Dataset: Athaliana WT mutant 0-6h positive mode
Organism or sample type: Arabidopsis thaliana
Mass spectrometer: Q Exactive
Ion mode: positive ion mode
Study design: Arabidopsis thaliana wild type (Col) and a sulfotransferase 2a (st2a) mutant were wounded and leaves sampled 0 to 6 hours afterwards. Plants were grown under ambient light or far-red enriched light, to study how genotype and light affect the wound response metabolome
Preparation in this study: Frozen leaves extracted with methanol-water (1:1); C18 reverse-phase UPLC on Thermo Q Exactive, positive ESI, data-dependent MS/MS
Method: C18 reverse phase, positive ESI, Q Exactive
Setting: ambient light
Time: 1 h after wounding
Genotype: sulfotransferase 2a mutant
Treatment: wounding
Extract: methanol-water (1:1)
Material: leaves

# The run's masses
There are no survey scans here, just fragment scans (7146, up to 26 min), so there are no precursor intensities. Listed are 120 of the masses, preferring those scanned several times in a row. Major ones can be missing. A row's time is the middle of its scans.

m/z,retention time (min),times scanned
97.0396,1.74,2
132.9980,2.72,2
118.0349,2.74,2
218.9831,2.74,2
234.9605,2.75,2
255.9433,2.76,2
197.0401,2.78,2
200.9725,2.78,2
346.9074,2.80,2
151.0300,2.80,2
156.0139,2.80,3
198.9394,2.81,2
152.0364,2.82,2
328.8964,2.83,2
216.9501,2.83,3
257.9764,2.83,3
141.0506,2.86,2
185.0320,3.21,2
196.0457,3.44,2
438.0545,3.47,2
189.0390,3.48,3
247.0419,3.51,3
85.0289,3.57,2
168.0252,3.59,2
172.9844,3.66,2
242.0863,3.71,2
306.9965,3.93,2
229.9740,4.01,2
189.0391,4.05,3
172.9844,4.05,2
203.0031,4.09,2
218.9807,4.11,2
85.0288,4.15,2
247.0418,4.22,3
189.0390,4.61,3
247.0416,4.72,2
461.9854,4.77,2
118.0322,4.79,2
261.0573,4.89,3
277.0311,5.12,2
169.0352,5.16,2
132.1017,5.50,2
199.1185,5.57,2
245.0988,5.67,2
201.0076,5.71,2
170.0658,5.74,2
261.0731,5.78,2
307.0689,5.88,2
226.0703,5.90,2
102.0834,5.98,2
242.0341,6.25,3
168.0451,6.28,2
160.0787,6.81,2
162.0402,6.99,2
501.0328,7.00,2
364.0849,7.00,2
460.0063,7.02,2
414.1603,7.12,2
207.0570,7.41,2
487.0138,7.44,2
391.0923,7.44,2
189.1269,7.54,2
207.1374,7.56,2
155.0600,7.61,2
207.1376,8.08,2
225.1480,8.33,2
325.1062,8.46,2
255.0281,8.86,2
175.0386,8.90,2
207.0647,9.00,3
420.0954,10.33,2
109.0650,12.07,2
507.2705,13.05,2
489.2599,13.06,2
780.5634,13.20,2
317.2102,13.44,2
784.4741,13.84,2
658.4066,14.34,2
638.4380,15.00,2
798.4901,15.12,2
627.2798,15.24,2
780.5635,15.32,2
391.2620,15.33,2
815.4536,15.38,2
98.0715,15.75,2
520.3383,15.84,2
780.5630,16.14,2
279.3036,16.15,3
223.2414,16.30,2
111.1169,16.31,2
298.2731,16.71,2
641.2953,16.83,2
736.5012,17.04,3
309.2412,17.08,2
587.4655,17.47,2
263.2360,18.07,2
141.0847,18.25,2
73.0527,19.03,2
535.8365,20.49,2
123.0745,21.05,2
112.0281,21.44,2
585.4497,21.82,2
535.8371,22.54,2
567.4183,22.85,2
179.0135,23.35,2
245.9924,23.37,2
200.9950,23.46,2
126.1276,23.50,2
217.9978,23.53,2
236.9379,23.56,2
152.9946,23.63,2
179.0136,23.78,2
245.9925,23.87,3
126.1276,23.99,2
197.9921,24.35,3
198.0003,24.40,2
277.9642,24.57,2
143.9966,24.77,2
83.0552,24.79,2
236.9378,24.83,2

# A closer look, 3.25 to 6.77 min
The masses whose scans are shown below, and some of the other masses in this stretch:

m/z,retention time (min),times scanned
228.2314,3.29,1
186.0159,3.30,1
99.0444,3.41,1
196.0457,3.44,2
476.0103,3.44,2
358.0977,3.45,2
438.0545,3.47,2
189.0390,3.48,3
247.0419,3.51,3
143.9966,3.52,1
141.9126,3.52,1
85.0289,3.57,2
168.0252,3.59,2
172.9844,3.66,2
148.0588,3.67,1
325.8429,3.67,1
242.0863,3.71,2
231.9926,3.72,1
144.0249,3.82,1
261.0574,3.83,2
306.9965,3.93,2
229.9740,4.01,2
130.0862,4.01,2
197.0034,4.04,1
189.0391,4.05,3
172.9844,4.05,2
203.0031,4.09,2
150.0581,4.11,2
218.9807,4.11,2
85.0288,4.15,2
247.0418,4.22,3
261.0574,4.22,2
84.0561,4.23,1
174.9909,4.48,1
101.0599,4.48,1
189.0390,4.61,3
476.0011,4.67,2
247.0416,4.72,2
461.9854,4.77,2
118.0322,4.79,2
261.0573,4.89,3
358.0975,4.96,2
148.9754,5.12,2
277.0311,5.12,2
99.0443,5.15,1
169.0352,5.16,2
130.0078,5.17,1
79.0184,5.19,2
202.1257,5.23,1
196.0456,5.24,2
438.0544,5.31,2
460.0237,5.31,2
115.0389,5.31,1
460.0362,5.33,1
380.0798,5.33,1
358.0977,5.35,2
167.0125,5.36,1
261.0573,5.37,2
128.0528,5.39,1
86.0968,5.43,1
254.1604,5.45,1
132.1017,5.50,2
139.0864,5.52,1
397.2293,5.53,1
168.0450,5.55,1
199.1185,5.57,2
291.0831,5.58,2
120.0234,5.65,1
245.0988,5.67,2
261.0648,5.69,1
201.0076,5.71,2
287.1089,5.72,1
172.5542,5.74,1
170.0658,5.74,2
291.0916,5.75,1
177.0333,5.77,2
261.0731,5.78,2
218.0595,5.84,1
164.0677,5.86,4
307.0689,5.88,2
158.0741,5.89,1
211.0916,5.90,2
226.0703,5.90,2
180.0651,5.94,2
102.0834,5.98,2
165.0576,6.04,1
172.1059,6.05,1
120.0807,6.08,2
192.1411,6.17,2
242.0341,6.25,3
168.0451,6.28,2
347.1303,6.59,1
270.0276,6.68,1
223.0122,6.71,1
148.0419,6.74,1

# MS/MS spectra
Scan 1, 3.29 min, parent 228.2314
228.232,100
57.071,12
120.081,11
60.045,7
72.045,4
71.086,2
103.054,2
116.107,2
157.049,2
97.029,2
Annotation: Likely formula C14H29NO ([M+H]+, ion C14H30NO+).

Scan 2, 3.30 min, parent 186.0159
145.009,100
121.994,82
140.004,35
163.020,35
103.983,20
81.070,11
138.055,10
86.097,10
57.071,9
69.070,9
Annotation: Tentative composition C5H9KNO4+. This ion alone may not settle the call. Some main peaks are unassigned, so the spectrum may be mixed.

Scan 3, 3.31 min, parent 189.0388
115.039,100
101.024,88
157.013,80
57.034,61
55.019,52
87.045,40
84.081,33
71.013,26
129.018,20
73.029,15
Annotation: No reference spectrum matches. No formula scored well. Precursor loses CH4O to 157.013, C2H4O2 to 129.018, C2H2O3 to 115.039. Fragments with one fitting formula: 115.039 C5H7O3+, 101.024 C4H5O3+, 87.045 C4H7O2+, 73.029 C3H5O2+, 71.013 C3H3O2+, 57.034 C3H5O+, 55.019 C3H3O+.

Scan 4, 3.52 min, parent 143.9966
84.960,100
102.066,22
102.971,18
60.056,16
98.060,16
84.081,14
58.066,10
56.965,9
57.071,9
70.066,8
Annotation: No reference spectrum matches. No formula scored well.

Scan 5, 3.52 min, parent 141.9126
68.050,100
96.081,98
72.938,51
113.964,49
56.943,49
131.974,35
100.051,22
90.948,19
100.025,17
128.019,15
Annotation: Likely inorganic or metal-containing ion. Confidence 0.80.

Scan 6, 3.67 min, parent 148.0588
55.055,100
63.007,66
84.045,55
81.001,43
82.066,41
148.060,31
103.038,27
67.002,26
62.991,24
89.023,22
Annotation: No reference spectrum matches. No formula scored well. Precursor loses CH3NO to 103.038.

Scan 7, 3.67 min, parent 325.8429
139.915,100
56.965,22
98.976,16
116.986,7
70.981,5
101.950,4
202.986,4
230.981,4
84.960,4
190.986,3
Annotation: Likely inorganic or metal-containing ion. Confidence 0.80.

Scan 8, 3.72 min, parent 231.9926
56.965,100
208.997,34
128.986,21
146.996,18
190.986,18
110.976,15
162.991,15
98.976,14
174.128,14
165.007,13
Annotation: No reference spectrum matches. No formula scored well.

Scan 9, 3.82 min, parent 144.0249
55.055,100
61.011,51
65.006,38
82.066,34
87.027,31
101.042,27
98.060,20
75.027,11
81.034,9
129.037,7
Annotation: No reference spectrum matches. No formula scored well. Fragments with one fitting formula: 81.034 C5H5O+.

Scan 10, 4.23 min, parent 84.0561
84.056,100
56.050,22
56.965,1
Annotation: Likely formula C3H5N3 ([M+H]+, ion C3H6N3+).

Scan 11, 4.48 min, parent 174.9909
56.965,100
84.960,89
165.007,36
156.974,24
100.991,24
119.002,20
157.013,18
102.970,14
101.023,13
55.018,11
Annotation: Likely calcium adduct ion: CaC4H7O5+. Confidence 0.67.

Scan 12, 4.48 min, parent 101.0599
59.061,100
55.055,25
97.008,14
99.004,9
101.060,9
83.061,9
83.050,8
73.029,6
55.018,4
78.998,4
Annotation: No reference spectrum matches. No formula scored well. Precursor loses CH2O2 to 55.055. Fragments with one fitting formula: 83.050 C5H7O+, 73.029 C3H5O2+, 59.061 C2H7N2+, 55.055 C4H7+.

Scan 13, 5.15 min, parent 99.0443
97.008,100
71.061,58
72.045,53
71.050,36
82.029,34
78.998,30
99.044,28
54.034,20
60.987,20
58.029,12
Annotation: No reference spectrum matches. No formula scored well. Precursor loses CO to 71.050. Fragments with one fitting formula: 71.050 C4H7O+, 58.029 C2H4NO+, 54.034 C3H4N+.

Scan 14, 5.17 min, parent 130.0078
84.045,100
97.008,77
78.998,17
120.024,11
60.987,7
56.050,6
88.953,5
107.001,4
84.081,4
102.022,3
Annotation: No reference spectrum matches. No formula scored well.

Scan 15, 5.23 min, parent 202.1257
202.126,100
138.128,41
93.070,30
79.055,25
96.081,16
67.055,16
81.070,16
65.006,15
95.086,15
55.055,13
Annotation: [M+H]+ of C10H19NOS; best candidate, uncertain: 9-methanesulfinylnonanenitrile, C[S+]([O-])CCCCCCCCC#N. Confidence 0.65.
Peaks:
  55.055 = C4H7+
  65.006 = CH5OS+
  67.055 = C5H7+
  79.055 = C6H7+
  81.070 = C6H9+
  93.070 = C7H9+
  95.086 = C7H11+
  96.081 = C6H10N+
  138.128 = C9H16N+
  202.126 = precursor
Structure candidates for C10H19NOS [M+H]+, most likely first:
  9-methanesulfinylnonanenitrile, C[S+]([O-])CCCCCCCCC#N 0.65
  not listed 0.35

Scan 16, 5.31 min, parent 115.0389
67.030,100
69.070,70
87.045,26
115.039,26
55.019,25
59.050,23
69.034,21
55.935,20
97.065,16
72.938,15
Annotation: Likely formula C5H6O3 ([M+H]+, ion C5H7O3+). Some main peaks are unassigned, so the spectrum may be mixed.

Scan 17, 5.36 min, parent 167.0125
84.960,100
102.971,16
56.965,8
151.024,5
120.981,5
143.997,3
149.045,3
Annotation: Likely inorganic or metal-containing ion. Confidence 0.80.

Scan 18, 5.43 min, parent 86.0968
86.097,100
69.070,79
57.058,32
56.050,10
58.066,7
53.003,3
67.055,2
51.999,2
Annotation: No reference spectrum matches. No formula scored well. Precursor loses NH3 to 69.070. Fragments with one fitting formula: 69.070 C5H9+, 58.066 C3H8N+, 56.050 C3H6N+.

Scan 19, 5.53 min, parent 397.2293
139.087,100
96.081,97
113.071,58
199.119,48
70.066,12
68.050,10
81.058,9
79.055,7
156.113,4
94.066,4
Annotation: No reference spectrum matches. No formula scored well. Fragments with one fitting formula: 113.071 C5H9N2O+, 96.081 C6H10N+, 79.055 C6H7+, 70.066 C4H8N+, 68.050 C4H6N+.

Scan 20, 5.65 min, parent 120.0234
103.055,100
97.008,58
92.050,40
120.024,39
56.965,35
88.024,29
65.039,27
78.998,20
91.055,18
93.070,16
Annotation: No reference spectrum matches. No formula scored well.

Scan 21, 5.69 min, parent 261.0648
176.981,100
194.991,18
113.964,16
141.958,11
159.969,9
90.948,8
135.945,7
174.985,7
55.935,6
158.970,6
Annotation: Likely iron adduct ion: FeC10H18N2ONa+. Confidence 0.95.

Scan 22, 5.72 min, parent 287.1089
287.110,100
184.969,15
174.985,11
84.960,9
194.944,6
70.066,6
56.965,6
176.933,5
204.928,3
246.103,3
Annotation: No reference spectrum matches. No formula scored well. Fragments with one fitting formula: 70.066 C4H8N+. Often a marker: 70.066 (proline immonium); isomers are possible.

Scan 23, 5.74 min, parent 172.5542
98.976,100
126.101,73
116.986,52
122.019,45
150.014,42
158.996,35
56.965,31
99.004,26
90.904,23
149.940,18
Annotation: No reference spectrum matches. No formula scored well.

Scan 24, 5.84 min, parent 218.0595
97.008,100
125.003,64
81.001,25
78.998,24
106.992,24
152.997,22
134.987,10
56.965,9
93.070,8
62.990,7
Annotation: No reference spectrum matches. No formula scored well. Fragments with one fitting formula: 93.070 C7H9+.

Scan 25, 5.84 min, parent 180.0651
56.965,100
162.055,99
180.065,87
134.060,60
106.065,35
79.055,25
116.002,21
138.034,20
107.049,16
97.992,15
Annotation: The ion is C9H10NO3+. Possibly formed in the source. Confidence 0.99.
Peaks:
  79.055 = C6H7+
  106.065 = C7H8N+
  107.049 = C7H7O+
  134.060 = C8H8NO+
  162.055 = C9H8NO2+
  180.065 = precursor

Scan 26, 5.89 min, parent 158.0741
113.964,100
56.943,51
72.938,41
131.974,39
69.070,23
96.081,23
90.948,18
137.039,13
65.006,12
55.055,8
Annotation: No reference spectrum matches. No formula scored well. Fragments with one fitting formula: 96.081 C6H10N+, 69.070 C5H9+, 55.055 C4H7+.

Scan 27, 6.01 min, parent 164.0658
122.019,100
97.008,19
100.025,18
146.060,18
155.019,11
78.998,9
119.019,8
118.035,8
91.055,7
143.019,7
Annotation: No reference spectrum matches. No formula scored well. Precursor loses C3H6 to 122.019. Fragments with one fitting formula: 91.055 C7H7+.

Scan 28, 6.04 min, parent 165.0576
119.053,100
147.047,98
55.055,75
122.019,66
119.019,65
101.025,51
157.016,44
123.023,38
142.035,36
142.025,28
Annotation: Likely formula C6H12O3S ([M+H]+, ion C6H13O3S+). Some main peaks are unassigned, so the spectrum may be mixed.

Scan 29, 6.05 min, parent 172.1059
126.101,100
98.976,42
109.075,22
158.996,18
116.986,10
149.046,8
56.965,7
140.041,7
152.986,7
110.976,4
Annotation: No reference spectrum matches. No formula scored well. Precursor loses CH2O2 to 126.101.

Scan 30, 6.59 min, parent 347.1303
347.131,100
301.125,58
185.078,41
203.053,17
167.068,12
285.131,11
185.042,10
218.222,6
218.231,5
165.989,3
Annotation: Likely formula C13H24O9 ([M+Na]+, ion C13H24NaO9+). Confidence 0.95.
Peaks:
  167.068 = C7H12NaO3+
  185.042 = C6H10NaO5+
  185.078 = C7H14NaO4+
  203.053 = C6H12NaO6+
  347.131 = precursor
Structure candidates for C13H24O9 [M+Na]+, most likely first:
  O=C(O)C(O)CCCCCOC1OC(CO)C(O)C(O)C1O (in silico) 0.11
  not listed 0.89

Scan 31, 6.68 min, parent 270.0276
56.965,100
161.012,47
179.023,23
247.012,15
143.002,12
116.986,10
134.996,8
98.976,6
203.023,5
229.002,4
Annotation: Likely calcium adduct ion: CaC9H12NO6+. Confidence 0.91.

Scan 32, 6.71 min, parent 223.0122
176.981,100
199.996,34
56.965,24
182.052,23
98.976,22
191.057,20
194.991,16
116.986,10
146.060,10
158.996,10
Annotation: Likely calcium adduct ion: CaC6H10NO4Na+. Confidence 0.55.

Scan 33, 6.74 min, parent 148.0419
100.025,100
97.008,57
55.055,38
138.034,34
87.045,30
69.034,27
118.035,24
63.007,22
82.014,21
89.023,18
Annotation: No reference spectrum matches. No formula scored well. Fragments with one fitting formula: 87.045 C4H7O2+, 69.034 C4H5O+, 55.055 C4H7+.

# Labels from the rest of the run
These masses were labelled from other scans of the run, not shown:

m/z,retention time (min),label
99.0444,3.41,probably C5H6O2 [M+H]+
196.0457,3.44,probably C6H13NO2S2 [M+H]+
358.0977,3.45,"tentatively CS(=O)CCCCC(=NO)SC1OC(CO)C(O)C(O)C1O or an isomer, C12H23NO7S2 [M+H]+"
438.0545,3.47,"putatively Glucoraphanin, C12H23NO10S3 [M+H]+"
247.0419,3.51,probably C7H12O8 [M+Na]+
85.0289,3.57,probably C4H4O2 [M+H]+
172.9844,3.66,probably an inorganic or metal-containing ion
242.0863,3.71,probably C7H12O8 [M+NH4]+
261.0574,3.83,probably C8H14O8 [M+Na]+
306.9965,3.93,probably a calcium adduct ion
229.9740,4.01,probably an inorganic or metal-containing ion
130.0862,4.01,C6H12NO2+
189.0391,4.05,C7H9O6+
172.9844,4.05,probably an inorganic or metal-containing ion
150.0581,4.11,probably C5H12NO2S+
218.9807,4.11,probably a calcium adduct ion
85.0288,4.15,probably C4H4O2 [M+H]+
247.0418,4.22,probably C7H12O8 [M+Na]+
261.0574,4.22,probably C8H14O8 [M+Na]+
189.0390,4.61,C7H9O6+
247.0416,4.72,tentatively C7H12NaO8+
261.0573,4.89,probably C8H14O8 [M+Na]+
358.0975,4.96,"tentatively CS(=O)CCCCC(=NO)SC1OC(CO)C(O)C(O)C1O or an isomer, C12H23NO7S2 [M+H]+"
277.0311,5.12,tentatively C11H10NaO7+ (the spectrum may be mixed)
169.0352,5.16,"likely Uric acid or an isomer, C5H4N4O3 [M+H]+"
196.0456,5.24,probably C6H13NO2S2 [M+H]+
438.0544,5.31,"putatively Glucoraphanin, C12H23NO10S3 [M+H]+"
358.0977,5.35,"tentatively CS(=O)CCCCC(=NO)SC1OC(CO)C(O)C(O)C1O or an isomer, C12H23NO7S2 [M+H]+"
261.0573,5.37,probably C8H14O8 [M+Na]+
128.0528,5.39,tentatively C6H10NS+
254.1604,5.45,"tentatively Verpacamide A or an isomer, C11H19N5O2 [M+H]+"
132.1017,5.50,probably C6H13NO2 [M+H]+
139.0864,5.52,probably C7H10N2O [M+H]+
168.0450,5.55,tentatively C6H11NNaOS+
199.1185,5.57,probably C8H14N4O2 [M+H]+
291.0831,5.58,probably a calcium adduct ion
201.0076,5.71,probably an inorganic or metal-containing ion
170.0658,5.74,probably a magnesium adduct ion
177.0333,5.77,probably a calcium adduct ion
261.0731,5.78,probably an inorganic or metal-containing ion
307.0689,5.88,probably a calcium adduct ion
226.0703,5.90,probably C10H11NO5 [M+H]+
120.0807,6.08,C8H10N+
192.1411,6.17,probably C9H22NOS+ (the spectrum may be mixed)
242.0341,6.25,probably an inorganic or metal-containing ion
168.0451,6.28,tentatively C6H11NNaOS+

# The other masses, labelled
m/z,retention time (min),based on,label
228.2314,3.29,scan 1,probably C14H29NO [M+H]+
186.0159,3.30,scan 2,tentatively C5H9KNO4+ (the spectrum may be mixed)
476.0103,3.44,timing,probably [M+K]+ of the molecule that gives 438.0545 (putatively Glucoraphanin)
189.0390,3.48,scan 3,no label
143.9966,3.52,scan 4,no label
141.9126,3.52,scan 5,probably an inorganic or metal-containing ion
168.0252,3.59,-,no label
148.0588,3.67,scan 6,no label
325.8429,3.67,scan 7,probably an inorganic or metal-containing ion
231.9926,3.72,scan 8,no label
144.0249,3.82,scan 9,no label
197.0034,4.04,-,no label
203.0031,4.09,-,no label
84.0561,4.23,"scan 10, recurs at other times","probably C3H5N3 [M+H]+ (perhaps background, or a peak's tail)"
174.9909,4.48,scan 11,probably a calcium adduct ion
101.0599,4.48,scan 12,no label
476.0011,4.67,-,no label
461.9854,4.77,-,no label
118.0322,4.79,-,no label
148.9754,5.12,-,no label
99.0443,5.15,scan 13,no label
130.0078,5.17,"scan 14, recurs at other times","no label (perhaps background, or a peak's tail)"
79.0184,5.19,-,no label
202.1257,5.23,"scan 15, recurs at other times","tentatively 9-methanesulfinylnonanenitrile, C10H19NOS [M+H]+ (perhaps background, or a peak's tail)"
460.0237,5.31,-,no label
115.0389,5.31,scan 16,probably C5H6O3 [M+H]+ (the spectrum may be mixed)
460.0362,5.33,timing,probably [M+Na]+ of the molecule that gives 438.0544 (putatively Glucoraphanin)
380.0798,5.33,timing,probably [M+Na]+ of the molecule that gives 358.0977 (tentatively CS(=O)CCCCC(=NO)SC1OC(CO)C(O)C(O)C1O or an isomer)
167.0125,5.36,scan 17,probably an inorganic or metal-containing ion
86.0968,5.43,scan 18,no label
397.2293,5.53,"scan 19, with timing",probably [2M+H]+ of the molecule that gives 199.1185 (C8H14N4O2)
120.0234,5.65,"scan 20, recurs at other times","no label (perhaps background, or a peak's tail)"
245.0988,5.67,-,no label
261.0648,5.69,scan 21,probably an iron adduct ion
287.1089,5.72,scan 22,no label
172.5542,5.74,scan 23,no label
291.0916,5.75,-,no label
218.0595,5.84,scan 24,no label
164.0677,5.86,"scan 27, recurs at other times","no label (perhaps background, or a peak's tail)"
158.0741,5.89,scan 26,no label
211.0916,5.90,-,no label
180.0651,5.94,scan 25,C9H10NO3+
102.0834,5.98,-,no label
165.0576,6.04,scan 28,probably C6H12O3S [M+H]+ (the spectrum may be mixed)
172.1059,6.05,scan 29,no label
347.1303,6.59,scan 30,probably C13H24O9 [M+Na]+
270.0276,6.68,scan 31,probably a calcium adduct ion
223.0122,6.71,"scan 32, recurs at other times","probably a calcium adduct ion (perhaps background, or a peak's tail)"
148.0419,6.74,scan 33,no label

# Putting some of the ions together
- At 3.47 min, 2 masses probably come from one molecule, putatively Glucoraphanin (C12H23NO10S3): 438.0545 [M+H]+ and 476.0103 [M+K]+.
- At 5.31 min, 2 masses probably come from one molecule, putatively Glucoraphanin (C12H23NO10S3): 438.0544 [M+H]+ and 460.0362 [M+Na]+.
- At 5.35 min, 2 masses probably come from one molecule, tentatively CS(=O)CCCCC(=NO)SC1OC(CO)C(O)C(O)C1O or an isomer (C12H23NO7S2): 358.0977 [M+H]+ and 380.0798 [M+Na]+.
- At 5.57 min, 2 masses probably come from one molecule, C8H14N4O2: 199.1185 [M+H]+ and 397.2293 [2M+H]+.